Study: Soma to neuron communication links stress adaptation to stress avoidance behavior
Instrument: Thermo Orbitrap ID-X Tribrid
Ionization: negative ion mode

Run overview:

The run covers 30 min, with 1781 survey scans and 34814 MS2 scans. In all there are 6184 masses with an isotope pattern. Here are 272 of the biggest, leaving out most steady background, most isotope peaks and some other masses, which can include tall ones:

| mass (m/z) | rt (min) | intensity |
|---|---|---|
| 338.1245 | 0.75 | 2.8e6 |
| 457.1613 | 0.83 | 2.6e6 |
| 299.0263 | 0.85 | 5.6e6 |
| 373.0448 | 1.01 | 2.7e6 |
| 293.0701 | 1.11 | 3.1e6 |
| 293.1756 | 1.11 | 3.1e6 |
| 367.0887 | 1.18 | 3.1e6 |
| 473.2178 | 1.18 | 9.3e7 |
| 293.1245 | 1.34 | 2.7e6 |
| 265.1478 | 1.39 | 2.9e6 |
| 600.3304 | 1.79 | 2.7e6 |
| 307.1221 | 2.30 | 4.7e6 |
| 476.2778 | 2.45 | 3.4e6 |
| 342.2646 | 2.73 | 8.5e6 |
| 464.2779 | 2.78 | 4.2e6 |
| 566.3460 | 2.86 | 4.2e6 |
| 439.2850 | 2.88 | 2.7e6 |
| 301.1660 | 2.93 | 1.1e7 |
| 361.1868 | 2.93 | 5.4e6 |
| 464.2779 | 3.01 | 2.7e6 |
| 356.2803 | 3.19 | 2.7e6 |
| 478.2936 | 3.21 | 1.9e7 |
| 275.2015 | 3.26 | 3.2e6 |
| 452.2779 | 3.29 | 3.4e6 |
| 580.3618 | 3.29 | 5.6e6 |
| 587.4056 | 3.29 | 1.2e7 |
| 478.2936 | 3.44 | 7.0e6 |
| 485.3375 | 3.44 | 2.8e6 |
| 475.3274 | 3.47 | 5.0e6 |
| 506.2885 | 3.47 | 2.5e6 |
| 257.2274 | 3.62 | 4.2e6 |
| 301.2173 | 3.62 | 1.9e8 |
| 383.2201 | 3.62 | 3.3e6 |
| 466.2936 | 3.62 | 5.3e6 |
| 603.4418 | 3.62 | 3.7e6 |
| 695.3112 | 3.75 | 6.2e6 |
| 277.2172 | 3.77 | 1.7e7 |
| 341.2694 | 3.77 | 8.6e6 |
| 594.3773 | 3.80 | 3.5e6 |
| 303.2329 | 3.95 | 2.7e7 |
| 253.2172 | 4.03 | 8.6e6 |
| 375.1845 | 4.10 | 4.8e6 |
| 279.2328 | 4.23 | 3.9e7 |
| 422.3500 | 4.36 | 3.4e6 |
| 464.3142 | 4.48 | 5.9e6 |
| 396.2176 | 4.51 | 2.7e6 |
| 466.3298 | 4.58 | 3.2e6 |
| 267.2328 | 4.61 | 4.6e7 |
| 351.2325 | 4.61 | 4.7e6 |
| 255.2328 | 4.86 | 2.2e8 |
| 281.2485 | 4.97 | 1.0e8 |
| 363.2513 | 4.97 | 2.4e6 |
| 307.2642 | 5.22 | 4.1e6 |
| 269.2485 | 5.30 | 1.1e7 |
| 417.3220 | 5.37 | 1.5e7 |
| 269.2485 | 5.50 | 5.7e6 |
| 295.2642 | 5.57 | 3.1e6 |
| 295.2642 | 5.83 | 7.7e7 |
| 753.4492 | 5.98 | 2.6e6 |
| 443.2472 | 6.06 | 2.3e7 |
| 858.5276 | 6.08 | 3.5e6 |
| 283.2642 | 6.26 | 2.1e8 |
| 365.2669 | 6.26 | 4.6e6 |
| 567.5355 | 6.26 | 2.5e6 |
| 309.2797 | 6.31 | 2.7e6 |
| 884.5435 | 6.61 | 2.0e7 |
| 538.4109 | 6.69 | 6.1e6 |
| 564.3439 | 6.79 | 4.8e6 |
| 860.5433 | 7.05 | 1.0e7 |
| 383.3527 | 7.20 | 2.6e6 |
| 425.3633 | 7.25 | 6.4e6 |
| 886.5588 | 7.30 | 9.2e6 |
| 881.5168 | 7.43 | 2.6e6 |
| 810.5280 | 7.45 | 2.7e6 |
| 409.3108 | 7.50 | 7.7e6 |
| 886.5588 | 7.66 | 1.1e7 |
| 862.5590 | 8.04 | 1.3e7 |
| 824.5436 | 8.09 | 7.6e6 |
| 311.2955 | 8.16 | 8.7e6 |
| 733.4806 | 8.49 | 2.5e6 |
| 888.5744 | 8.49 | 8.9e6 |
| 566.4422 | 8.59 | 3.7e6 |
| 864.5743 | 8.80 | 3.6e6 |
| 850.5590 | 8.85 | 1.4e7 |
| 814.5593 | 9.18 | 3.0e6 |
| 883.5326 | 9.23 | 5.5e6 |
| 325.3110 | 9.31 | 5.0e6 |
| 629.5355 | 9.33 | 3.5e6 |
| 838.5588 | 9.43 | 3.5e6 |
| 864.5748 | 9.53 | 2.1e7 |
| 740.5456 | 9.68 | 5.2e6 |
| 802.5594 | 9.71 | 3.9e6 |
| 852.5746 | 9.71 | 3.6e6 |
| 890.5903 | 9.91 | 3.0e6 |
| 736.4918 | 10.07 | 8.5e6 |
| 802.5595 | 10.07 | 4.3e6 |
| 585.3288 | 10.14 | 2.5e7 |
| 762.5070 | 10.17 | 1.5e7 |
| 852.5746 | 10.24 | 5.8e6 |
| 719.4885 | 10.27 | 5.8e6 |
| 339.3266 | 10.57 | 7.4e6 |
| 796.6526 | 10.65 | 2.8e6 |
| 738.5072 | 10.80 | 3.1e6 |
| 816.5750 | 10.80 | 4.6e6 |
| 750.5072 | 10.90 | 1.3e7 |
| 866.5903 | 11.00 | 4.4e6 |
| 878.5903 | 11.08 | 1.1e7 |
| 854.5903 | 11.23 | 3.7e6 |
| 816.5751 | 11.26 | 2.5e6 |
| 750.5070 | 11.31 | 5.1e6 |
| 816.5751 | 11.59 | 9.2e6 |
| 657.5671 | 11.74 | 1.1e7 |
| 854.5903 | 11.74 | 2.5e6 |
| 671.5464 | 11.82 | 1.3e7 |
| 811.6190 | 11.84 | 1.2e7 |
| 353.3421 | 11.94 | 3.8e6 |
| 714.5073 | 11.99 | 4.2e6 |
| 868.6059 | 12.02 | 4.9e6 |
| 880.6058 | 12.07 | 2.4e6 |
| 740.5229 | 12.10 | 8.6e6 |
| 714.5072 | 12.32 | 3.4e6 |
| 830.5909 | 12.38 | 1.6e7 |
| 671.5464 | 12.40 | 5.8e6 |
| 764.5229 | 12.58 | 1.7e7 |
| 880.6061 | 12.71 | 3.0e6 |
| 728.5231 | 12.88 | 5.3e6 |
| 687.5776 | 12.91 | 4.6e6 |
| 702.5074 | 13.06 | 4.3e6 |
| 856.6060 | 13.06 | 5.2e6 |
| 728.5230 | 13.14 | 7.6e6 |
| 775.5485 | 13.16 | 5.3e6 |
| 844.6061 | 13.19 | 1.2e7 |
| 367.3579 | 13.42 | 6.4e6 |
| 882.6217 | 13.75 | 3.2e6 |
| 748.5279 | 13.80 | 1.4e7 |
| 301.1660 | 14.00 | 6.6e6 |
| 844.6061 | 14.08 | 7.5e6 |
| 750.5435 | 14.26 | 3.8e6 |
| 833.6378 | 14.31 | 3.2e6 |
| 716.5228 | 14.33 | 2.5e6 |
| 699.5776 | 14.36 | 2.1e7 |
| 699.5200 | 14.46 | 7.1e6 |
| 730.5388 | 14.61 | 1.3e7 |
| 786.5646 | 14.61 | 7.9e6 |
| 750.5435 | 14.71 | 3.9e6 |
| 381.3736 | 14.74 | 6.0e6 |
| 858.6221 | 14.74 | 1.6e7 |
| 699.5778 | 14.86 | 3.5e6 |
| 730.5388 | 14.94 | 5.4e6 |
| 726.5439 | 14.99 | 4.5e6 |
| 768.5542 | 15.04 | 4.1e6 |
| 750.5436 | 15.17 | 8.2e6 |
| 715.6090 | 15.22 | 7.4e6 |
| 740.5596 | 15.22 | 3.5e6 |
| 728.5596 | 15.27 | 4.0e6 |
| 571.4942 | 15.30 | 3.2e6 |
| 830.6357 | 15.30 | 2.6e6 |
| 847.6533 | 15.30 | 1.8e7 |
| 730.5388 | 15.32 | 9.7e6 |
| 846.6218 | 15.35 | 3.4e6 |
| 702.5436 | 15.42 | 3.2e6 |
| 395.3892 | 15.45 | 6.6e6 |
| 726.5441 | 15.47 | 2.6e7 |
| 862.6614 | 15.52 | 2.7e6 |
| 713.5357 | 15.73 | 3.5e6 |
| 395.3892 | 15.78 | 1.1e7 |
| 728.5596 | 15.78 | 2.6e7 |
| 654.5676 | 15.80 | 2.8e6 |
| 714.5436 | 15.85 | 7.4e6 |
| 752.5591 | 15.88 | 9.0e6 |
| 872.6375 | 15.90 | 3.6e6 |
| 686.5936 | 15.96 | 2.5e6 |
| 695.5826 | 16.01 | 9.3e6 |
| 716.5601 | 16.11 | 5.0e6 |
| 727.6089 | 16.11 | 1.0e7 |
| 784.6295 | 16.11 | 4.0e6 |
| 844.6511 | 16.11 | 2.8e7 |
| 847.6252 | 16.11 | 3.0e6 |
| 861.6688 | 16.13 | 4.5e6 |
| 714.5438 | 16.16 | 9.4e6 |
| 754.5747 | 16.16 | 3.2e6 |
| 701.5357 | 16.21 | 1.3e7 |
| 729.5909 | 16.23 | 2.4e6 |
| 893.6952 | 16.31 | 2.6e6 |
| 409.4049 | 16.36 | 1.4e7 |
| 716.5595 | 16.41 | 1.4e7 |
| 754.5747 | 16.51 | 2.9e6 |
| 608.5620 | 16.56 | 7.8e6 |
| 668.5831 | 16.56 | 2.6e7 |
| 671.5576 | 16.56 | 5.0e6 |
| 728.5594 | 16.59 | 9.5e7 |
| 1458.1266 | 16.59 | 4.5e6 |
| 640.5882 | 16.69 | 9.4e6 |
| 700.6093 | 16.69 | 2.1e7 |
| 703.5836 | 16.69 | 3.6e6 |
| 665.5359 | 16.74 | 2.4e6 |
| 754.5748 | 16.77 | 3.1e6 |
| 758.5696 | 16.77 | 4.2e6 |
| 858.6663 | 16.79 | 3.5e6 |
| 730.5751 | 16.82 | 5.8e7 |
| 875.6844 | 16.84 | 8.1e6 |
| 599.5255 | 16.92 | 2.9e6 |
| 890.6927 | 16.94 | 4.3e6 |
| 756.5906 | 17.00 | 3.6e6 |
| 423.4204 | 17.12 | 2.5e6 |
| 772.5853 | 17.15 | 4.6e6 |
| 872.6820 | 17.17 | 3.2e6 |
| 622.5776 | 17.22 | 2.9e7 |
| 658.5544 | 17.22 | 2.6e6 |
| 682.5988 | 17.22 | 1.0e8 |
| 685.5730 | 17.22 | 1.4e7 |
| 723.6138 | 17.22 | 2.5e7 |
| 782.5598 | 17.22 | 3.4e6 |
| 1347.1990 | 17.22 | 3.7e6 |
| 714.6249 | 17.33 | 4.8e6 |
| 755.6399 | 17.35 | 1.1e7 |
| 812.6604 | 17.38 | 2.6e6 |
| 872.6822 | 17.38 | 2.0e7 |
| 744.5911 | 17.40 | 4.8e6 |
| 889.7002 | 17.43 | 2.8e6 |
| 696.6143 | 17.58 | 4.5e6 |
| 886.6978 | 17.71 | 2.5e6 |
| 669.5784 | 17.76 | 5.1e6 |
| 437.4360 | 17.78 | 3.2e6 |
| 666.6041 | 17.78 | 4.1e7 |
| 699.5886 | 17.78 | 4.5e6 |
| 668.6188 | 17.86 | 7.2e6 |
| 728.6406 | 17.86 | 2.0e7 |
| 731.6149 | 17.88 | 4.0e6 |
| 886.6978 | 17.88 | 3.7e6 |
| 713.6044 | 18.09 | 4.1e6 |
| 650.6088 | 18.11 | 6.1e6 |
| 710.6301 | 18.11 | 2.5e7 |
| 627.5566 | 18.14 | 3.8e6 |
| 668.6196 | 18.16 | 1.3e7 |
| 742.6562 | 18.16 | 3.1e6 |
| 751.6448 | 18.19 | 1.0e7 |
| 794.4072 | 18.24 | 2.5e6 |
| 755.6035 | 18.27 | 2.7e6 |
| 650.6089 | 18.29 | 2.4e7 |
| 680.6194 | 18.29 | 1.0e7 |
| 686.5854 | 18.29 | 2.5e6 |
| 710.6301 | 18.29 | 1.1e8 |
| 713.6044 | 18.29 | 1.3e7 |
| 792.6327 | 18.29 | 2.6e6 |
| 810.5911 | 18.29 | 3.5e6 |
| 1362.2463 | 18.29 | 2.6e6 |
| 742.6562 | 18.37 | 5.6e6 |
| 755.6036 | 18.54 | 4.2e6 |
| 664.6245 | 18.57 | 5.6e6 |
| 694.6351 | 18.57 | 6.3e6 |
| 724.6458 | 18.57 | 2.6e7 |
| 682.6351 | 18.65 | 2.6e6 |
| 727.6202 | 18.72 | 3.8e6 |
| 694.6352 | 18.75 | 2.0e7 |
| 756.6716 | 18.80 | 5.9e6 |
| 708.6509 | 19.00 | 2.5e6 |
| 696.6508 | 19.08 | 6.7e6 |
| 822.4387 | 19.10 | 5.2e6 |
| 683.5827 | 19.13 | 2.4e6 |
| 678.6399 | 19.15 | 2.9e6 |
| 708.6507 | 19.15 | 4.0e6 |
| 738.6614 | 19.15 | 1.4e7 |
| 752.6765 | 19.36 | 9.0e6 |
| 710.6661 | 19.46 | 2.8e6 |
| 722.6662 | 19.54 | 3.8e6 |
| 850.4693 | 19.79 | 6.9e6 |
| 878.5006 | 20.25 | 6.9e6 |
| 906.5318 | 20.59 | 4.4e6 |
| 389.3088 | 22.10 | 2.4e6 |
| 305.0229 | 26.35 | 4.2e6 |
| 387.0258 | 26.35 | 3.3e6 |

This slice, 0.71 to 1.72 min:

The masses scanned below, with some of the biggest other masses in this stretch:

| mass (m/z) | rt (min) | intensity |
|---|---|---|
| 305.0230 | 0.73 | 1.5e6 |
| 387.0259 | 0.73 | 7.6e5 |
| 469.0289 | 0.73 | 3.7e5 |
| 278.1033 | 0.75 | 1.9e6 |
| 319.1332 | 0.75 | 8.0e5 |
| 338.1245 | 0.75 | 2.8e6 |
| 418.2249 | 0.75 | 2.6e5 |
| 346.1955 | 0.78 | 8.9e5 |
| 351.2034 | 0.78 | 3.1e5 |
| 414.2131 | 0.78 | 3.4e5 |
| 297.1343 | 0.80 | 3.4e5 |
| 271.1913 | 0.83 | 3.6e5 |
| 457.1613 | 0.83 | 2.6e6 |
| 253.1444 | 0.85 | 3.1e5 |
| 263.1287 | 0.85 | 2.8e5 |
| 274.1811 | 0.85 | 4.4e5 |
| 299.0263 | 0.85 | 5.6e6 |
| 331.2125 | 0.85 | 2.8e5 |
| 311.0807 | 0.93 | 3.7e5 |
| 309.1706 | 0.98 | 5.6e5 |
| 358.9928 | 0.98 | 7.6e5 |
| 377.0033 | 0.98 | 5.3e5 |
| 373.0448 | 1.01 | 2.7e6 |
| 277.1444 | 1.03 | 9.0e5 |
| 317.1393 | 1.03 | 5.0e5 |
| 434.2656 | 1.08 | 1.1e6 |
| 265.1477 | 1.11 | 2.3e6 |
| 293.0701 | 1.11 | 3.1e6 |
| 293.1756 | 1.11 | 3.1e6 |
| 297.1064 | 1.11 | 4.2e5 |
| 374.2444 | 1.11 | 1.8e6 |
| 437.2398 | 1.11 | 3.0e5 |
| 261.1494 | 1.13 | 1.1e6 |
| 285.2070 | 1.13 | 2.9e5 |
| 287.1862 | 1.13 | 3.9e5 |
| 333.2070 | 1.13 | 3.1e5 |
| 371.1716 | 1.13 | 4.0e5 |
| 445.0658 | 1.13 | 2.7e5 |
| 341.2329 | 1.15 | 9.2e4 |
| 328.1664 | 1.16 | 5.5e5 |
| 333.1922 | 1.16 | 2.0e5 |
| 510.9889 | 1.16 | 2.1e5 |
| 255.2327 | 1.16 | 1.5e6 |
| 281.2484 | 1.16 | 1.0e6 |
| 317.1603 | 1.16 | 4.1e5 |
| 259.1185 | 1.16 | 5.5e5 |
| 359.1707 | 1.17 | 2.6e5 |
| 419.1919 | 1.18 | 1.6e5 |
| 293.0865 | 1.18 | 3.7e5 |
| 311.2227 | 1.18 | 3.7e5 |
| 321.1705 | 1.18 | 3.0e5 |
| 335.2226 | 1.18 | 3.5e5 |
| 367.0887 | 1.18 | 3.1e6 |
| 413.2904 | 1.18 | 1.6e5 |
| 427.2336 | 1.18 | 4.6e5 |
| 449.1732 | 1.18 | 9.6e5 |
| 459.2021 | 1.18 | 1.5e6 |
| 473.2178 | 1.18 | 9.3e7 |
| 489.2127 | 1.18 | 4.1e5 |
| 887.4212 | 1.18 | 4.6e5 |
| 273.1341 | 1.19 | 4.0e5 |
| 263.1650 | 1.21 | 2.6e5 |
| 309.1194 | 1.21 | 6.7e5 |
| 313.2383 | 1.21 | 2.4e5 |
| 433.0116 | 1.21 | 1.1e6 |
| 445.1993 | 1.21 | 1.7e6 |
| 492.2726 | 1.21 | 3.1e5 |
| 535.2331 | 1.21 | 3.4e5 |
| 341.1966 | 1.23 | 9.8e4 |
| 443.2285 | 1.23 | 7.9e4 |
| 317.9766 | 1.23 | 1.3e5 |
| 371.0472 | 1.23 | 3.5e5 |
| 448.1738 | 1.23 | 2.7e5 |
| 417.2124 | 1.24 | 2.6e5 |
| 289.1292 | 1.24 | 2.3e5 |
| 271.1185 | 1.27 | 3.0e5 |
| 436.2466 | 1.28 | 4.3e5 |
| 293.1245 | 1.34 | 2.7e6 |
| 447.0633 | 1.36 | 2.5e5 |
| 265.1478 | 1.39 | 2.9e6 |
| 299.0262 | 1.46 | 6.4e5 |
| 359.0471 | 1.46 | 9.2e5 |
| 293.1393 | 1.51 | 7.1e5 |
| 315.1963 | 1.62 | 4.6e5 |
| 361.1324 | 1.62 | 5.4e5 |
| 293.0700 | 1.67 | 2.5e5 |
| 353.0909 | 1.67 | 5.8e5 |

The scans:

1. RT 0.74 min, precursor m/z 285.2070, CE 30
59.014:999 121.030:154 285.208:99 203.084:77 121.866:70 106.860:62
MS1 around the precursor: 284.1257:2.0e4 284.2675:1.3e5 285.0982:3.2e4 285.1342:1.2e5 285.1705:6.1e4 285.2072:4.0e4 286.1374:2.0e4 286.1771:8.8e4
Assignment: The ion is C16H29O4-. Confidence 0.97.
Assigned peaks: 59.014: C2H3O2-; 121.030: C7H5O2-; 285.208: C16H29O4- precursor

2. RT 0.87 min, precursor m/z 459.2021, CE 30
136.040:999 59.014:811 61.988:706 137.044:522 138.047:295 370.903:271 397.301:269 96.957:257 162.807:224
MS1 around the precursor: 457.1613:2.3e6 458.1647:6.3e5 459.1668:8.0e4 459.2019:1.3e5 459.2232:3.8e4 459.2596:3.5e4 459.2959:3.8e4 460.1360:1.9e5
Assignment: Tentative composition C25H31O8-. A better scan would help confirm this. Much of the strong signal is not assigned to this ion. The spectrum may be mixed.

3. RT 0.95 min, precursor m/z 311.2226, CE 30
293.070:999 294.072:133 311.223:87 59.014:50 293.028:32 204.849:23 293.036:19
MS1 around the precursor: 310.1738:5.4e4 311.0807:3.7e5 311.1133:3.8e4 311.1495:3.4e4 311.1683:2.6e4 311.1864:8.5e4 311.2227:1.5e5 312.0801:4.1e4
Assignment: Tentative composition C18H31O4-. This ion alone may not settle the call. Much of the strong signal is not assigned to this ion. The spectrum may be mixed.

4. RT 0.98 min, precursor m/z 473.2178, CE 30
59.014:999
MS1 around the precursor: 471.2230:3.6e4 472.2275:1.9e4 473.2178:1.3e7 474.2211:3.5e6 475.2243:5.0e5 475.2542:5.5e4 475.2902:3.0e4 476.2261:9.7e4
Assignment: Tentative composition C26H33O8-. This ion alone may not settle the call. Confidence 0.51.
Assigned peaks: 59.014: C2H3O2-

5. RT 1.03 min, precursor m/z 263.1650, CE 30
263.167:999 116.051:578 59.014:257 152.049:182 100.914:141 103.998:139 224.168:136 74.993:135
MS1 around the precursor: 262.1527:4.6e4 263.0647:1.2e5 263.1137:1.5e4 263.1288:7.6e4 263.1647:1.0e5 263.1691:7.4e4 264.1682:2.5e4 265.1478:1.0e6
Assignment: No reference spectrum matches. Formula: undetermined. The spectrum may be mixed.

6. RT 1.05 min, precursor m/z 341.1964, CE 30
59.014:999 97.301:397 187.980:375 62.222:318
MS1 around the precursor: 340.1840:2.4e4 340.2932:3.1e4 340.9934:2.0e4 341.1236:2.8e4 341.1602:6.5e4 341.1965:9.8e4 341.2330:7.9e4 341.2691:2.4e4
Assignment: The ion is C18H29O6-. A better scan would help confirm this. The spectrum may be mixed.

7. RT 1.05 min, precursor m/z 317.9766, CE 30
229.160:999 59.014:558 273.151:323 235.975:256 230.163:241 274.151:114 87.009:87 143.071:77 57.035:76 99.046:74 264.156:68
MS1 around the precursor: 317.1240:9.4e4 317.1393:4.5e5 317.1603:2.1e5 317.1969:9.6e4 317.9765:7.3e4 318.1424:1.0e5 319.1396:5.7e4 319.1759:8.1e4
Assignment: Likely salt cluster ion: C6H11NO8PNaK-. A better scan would help confirm this. Confidence 0.82. The spectrum may be mixed.

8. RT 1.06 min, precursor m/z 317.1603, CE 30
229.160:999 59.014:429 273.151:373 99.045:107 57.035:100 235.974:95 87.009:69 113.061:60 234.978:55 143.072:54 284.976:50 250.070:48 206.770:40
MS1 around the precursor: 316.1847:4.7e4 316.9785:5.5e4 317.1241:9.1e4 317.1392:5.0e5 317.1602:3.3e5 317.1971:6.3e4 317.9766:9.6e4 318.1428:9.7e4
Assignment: Tentative composition C15H25O7-. A better scan would help confirm this. Much of the strong signal is not assigned to this ion. The spectrum may be mixed.

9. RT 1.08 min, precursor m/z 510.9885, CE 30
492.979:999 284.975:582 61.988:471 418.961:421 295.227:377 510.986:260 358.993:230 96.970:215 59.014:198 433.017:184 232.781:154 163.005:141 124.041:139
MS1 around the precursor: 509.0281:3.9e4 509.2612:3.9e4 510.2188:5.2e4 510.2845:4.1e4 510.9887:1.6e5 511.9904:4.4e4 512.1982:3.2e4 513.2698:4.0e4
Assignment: Likely inorganic or metal-containing ion. A better scan would help confirm this. Confidence 0.78.

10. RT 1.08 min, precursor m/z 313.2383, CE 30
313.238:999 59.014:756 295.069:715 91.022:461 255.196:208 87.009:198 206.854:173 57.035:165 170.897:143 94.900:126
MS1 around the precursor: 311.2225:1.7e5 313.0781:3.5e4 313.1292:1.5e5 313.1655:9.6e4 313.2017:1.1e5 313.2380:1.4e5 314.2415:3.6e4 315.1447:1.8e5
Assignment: Tentative composition C18H33O4-. A better scan would help confirm this. The spectrum may be mixed.

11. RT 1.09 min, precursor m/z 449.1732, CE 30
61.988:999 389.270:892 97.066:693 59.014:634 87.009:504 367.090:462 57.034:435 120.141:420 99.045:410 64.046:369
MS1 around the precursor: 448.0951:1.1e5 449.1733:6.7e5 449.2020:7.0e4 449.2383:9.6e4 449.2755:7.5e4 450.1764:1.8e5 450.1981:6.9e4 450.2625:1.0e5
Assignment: Elutes with scan 4, and together they fit one molecule, C24H30O6, as [M+CH3COO]- there and [M+Cl]- here. The ion is then C24H30ClO6-.

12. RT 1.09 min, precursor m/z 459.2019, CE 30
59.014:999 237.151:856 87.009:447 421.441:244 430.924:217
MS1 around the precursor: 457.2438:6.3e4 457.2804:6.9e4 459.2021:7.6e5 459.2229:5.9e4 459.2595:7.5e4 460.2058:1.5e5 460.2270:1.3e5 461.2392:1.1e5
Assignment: Comes out with scan 4, and together they fit one molecule, C24H30O6, as [M+CH3COO]- there and [M+HCOO]- here. The ion is then C25H31O8-.
Assigned peaks: 59.014: C2H3O2-; 87.009: C3H3O3-

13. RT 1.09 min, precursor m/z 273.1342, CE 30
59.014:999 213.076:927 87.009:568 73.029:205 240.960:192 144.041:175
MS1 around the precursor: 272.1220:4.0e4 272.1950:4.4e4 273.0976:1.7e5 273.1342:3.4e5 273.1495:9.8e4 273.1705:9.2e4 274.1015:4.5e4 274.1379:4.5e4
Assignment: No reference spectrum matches. Candidate ion formulas, none certain: C13H21O6-, score 0.93. The first would be C13H22O6 as [M-H]-. Under C13H21O6-: peaks explained: 213.076 C10H13O5-, 87.009 C3H3O3-, 73.029 C3H5O2-, 59.014 C2H3O2-. The spectrum may be mixed.

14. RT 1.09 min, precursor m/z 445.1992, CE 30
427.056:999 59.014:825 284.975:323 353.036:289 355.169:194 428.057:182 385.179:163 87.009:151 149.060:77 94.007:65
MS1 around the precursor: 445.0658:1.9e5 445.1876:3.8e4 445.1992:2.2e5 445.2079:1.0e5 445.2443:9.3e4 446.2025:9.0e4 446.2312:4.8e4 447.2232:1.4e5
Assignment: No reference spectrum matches. Formula: undetermined. The spectrum may be mixed.

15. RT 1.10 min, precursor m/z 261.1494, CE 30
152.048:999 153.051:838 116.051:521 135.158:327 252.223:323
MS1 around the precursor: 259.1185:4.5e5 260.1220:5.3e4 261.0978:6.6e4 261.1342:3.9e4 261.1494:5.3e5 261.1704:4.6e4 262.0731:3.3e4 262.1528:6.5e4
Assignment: The ion is C16H21O3-. A better scan would help confirm this. Much of the strong signal is not assigned to this ion.

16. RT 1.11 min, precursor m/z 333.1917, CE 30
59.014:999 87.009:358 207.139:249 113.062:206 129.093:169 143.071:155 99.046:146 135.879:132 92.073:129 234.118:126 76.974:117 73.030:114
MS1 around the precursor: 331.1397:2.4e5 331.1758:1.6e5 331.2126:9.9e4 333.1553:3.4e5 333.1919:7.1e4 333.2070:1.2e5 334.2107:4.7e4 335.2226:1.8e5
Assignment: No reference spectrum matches. Candidate ion formulas, none certain: C16H29O7-, score 0.73. Under C16H29O7-: fragments: 207.139 C13H19O2-, 143.071 C7H11O3-, 129.093 C7H13O2-, 113.062 C6H9O2-, 99.046 C5H7O2-, 87.009 C3H3O3-, 73.030 C3H5O2-, 59.014 C2H3O2-. The spectrum may be mixed.

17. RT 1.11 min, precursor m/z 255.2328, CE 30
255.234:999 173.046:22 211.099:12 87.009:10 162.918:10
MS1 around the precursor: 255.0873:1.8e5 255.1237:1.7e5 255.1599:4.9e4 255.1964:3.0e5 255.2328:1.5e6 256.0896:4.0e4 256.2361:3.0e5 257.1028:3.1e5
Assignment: Tentative composition C16H31O2-. A better scan would help confirm this.

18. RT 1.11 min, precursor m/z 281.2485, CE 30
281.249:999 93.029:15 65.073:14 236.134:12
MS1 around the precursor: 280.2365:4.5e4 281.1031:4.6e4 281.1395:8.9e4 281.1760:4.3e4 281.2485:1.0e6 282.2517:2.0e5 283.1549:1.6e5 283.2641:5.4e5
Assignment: Tentative composition C18H33O2-. A better scan would help confirm this.

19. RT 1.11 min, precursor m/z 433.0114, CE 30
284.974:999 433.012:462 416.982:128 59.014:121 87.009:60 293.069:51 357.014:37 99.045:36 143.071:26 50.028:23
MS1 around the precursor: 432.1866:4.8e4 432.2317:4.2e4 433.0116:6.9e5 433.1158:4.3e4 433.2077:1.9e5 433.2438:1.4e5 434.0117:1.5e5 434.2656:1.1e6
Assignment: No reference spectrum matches. Formula: undetermined.

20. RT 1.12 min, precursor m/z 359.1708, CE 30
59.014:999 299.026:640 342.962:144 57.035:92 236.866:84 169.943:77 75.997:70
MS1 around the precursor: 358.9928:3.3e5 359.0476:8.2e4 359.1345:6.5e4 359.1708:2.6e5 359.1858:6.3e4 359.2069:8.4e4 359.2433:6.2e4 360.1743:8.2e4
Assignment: The ion is C17H27O8-. A better scan would help confirm this. Confidence 0.97. The spectrum may be mixed.
Assigned peaks: 57.035: C3H5O-; 59.014: C2H3O2-

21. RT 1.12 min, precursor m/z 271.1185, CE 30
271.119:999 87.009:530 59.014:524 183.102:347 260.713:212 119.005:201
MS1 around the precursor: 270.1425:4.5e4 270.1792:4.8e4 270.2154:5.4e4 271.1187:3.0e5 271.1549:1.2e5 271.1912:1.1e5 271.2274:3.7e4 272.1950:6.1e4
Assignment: Tentative composition C13H19O6-. Confidence 0.90.
Assigned peaks: 59.014: C2H3O2-; 87.009: C3H3O3- (C10H16O3 lost); 183.102: C10H15O3- (C3H4O3 lost); 271.119: C13H19O6- precursor

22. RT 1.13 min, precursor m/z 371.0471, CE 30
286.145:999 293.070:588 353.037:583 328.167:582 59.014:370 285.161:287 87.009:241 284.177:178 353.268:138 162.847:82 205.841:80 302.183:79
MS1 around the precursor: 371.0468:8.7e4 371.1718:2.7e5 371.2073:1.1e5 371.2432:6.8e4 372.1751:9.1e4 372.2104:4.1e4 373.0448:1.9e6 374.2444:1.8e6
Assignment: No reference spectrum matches. Formula: undetermined. Losses from the precursor: H2O to 353.037. The spectrum may be mixed.

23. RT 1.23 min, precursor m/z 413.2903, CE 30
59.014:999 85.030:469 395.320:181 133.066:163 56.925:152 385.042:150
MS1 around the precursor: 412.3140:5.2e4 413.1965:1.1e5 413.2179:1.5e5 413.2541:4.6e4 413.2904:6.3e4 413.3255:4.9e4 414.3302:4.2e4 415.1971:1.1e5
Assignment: Tentative composition C23H41O6-. Confidence 0.75. The spectrum may be mixed.
Assigned peaks: 59.014: C2H3O2-; 85.030: C4H5O2-; 133.066: C9H9O-

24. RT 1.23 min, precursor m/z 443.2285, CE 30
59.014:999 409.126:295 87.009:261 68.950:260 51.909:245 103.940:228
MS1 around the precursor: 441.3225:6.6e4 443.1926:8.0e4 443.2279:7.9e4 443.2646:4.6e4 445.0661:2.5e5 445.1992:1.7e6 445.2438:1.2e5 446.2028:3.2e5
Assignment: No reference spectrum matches. Candidate ion formulas, none certain: C22H35O9-, score 0.20. The spectrum may be mixed.

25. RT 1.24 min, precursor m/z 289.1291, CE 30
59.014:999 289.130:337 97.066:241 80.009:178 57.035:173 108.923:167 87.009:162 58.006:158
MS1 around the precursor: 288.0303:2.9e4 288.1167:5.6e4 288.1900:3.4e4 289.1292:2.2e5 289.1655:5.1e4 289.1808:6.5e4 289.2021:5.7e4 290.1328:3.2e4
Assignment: Tentative composition C13H21O7-. Confidence 0.77.
Assigned peaks: 57.035: C3H5O-; 59.014: C2H3O2-; 87.009: C3H3O3-; 97.066: C6H9O- (C7H12O6 lost); 289.130: C13H21O7- precursor

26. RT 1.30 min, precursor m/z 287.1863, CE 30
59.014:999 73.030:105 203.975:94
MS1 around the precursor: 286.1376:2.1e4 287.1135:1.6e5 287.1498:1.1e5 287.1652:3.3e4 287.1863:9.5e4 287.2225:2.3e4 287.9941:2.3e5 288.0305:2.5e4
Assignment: The ion is C15H27O5-. A better scan would help confirm this. Confidence 0.98. The spectrum may be mixed.
Assigned peaks: 59.014: C2H3O2-; 73.030: C3H5O2-

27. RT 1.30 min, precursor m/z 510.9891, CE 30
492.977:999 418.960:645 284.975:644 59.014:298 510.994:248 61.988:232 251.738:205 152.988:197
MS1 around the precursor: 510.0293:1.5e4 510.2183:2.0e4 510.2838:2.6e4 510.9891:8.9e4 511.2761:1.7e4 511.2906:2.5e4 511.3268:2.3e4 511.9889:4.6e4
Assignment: Likely inorganic or metal-containing ion. Confidence 0.80. The spectrum may be mixed.

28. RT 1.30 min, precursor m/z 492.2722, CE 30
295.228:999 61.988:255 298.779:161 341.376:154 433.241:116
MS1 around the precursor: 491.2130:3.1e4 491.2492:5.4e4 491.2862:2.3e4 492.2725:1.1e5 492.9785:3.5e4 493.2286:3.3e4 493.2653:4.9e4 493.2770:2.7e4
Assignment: The ion is C23H43NO8P-. Confidence 0.96. Likely class: Glycerophospholipids. A better scan would help confirm this.
Assigned peaks: 295.228: C18H31O3- (C5H12NO5P lost)

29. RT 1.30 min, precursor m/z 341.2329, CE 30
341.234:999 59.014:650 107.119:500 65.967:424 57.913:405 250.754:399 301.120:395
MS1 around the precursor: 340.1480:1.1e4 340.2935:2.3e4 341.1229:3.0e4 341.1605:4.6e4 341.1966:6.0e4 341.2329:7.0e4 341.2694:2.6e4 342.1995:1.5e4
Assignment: Tentative composition C19H33O5-. Much of the strong signal is not assigned to this ion. The spectrum may be mixed.

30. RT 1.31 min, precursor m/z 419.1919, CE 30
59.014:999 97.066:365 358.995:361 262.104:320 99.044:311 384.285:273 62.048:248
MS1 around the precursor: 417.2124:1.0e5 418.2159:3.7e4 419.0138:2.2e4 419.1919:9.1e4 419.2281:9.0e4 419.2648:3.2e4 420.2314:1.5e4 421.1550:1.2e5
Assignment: The ion is C19H31O10-. A better scan would help confirm this. Confidence 0.94. The spectrum may be mixed.
Assigned peaks: 59.014: C2H3O2-; 97.066: C6H9O-; 99.044: C5H7O2-

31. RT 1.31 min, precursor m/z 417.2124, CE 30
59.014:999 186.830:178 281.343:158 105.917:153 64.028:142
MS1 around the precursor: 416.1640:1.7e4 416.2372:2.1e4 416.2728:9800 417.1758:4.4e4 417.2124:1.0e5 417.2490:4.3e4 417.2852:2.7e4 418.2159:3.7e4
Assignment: The ion is C20H33O9-. A better scan would help confirm this. Confidence 0.96. The spectrum may be mixed.
Assigned peaks: 59.014: C2H3O2-

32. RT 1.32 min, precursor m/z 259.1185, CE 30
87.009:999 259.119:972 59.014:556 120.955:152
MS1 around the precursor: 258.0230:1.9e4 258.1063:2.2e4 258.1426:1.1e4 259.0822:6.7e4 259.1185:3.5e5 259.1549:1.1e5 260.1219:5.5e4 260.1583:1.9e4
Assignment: C12H19O6-; most likely C12H20O6 as [M-H]-. No structure assigned. Confidence 0.75.
Chance of each structure for C12H20O6 [M-H]-: 8-[(2S,4S)-2,4-dihydroxy-3-oxooxolan-2-yl]octanoic acid, O=C(O)CCCCCCCC1(O)OCC(O)C1=O 0.12; 2-heptyl-1,3-dioxolane-4,5-dicarboxylic acid, CCCCCCCC1OC(C(=O)O)C(C(=O)O)O1 0.03; other 0.85
Assigned peaks: 59.014: C2H3O2-; 87.009: C3H3O3- (C9H16O3 lost); 259.119: C12H19O6- precursor

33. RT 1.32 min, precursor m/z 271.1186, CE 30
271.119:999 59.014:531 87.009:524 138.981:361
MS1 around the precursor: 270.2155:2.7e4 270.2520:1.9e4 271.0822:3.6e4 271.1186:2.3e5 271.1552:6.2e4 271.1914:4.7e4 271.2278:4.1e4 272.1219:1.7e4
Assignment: Tentative composition C13H19O6-. Confidence 0.61.
Assigned peaks: 59.014: C2H3O2-; 87.009: C3H3O3- (C10H16O3 lost); 271.119: C13H19O6- precursor

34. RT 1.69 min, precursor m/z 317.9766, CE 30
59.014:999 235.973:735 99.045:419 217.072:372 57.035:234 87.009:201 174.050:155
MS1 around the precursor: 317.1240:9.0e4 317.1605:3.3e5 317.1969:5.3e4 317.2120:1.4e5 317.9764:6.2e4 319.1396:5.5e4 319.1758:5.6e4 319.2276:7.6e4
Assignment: Likely salt cluster ion: C6H11NO8PNaK-. A better scan would help confirm this. Confidence 0.81. The spectrum may be mixed.

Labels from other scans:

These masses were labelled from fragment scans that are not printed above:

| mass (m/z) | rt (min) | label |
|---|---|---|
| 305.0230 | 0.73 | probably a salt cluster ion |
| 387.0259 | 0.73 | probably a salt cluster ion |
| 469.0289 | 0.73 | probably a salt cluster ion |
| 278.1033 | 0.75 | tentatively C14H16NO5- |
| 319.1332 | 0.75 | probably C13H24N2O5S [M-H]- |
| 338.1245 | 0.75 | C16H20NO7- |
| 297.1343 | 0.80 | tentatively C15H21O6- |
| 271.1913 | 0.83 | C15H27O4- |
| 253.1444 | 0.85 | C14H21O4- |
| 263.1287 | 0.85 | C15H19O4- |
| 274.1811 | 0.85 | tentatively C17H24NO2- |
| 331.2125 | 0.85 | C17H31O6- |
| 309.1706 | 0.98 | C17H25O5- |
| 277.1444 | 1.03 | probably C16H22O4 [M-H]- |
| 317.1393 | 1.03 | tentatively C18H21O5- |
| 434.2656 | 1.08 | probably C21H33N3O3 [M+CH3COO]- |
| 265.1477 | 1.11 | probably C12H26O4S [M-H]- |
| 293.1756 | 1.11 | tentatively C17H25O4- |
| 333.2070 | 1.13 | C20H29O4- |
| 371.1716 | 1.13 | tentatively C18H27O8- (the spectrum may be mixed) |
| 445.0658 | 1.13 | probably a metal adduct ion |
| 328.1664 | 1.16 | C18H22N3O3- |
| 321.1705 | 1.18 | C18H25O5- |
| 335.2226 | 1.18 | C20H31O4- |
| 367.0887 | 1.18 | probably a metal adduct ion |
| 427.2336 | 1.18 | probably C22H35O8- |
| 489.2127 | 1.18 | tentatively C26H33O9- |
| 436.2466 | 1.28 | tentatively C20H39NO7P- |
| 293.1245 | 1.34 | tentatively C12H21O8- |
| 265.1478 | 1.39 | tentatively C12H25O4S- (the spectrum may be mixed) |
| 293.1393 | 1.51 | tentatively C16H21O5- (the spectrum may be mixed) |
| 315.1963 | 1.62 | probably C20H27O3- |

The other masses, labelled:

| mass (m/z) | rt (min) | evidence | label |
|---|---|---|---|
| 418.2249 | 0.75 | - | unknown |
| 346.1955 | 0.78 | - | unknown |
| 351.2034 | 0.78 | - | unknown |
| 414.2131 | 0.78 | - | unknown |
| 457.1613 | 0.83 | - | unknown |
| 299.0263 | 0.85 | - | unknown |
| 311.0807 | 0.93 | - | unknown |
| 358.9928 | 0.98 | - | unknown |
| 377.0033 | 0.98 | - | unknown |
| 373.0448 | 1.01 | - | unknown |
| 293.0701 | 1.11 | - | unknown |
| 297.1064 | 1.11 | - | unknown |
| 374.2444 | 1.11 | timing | probably [M-H]- of the molecule that gives 434.2656 (C21H33N3O3) |
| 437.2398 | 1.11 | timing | probably [M+NO3]- of the molecule that gives 434.2656 (C21H33N3O3) |
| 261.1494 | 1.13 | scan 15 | probably C16H21O3- (the spectrum may be mixed) |
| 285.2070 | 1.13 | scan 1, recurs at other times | C16H29O4- (perhaps background, or a peak's tail) |
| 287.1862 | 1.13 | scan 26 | probably C15H27O5- (the spectrum may be mixed) |
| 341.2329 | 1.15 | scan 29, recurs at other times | tentatively C19H33O5- (the spectrum may be mixed) (perhaps background, or a peak's tail) |
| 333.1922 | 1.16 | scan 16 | unknown |
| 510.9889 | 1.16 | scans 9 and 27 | probably an inorganic or metal-containing ion |
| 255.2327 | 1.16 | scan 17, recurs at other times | tentatively C16H31O2- (perhaps background, or a peak's tail) |
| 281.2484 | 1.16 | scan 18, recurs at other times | tentatively C18H33O2- (perhaps background, or a peak's tail) |
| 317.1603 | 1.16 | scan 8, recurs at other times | tentatively C15H25O7- (the spectrum may be mixed) (perhaps background, or a peak's tail) |
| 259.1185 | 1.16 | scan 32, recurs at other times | probably C12H20O6 [M-H]- (perhaps background, or a peak's tail) |
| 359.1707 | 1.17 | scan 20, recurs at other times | probably C17H27O8- (the spectrum may be mixed) (perhaps background, or a peak's tail) |
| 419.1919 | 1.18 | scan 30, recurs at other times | probably C19H31O10- (the spectrum may be mixed) (perhaps background, or a peak's tail) |
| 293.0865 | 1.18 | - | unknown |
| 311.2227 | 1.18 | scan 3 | tentatively C18H31O4- (the spectrum may be mixed) |
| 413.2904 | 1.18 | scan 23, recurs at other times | tentatively C23H41O6- (the spectrum may be mixed) (perhaps background, or a peak's tail) |
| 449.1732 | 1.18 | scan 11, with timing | probably [M+Cl]- of the molecule that gives 473.2178 (tentatively C24H30O6) |
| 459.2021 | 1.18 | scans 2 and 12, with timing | probably [M+HCOO]- of the molecule that gives 473.2178 (tentatively C24H30O6) |
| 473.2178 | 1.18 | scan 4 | tentatively C26H33O8-, which with 459.2021 and 449.1732 fits [M+CH3COO]- of C24H30O6 |
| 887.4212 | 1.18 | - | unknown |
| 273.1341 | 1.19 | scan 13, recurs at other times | unknown (perhaps background, or a peak's tail) |
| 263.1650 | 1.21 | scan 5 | unknown |
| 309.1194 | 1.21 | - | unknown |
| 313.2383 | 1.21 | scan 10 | tentatively C18H33O4- (the spectrum may be mixed) |
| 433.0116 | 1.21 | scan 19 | unknown |
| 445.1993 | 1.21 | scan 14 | unknown |
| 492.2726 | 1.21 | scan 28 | probably C23H43NO8P- |
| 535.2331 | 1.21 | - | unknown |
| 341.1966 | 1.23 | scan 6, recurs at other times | probably C18H29O6- (the spectrum may be mixed) (perhaps background, or a peak's tail) |
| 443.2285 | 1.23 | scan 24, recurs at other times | unknown (perhaps background, or a peak's tail) |
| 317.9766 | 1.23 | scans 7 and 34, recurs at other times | probably a salt cluster ion (perhaps background, or a peak's tail) |
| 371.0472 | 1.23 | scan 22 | unknown |
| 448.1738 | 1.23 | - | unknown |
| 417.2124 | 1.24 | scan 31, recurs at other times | probably C20H33O9- (the spectrum may be mixed) (perhaps background, or a peak's tail) |
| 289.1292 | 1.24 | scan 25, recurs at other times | tentatively C13H21O7- (perhaps background, or a peak's tail) |
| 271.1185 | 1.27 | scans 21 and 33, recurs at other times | tentatively C13H19O6- (perhaps background, or a peak's tail) |
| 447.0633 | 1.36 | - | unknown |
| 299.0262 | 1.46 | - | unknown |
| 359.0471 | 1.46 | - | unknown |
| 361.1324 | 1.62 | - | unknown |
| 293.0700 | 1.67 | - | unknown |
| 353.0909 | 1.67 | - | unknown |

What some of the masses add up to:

- At 1.08 min, 3 masses probably come from one molecule, C21H33N3O3: 434.2656 [M+CH3COO]-, 374.2444 [M-H]- and 437.2398 [M+NO3]-.
- At 1.18 min, 3 masses probably come from one molecule, C24H30O6: 473.2178 [M+CH3COO]-, 459.2021 [M+HCOO]- and 449.1732 [M+Cl]-.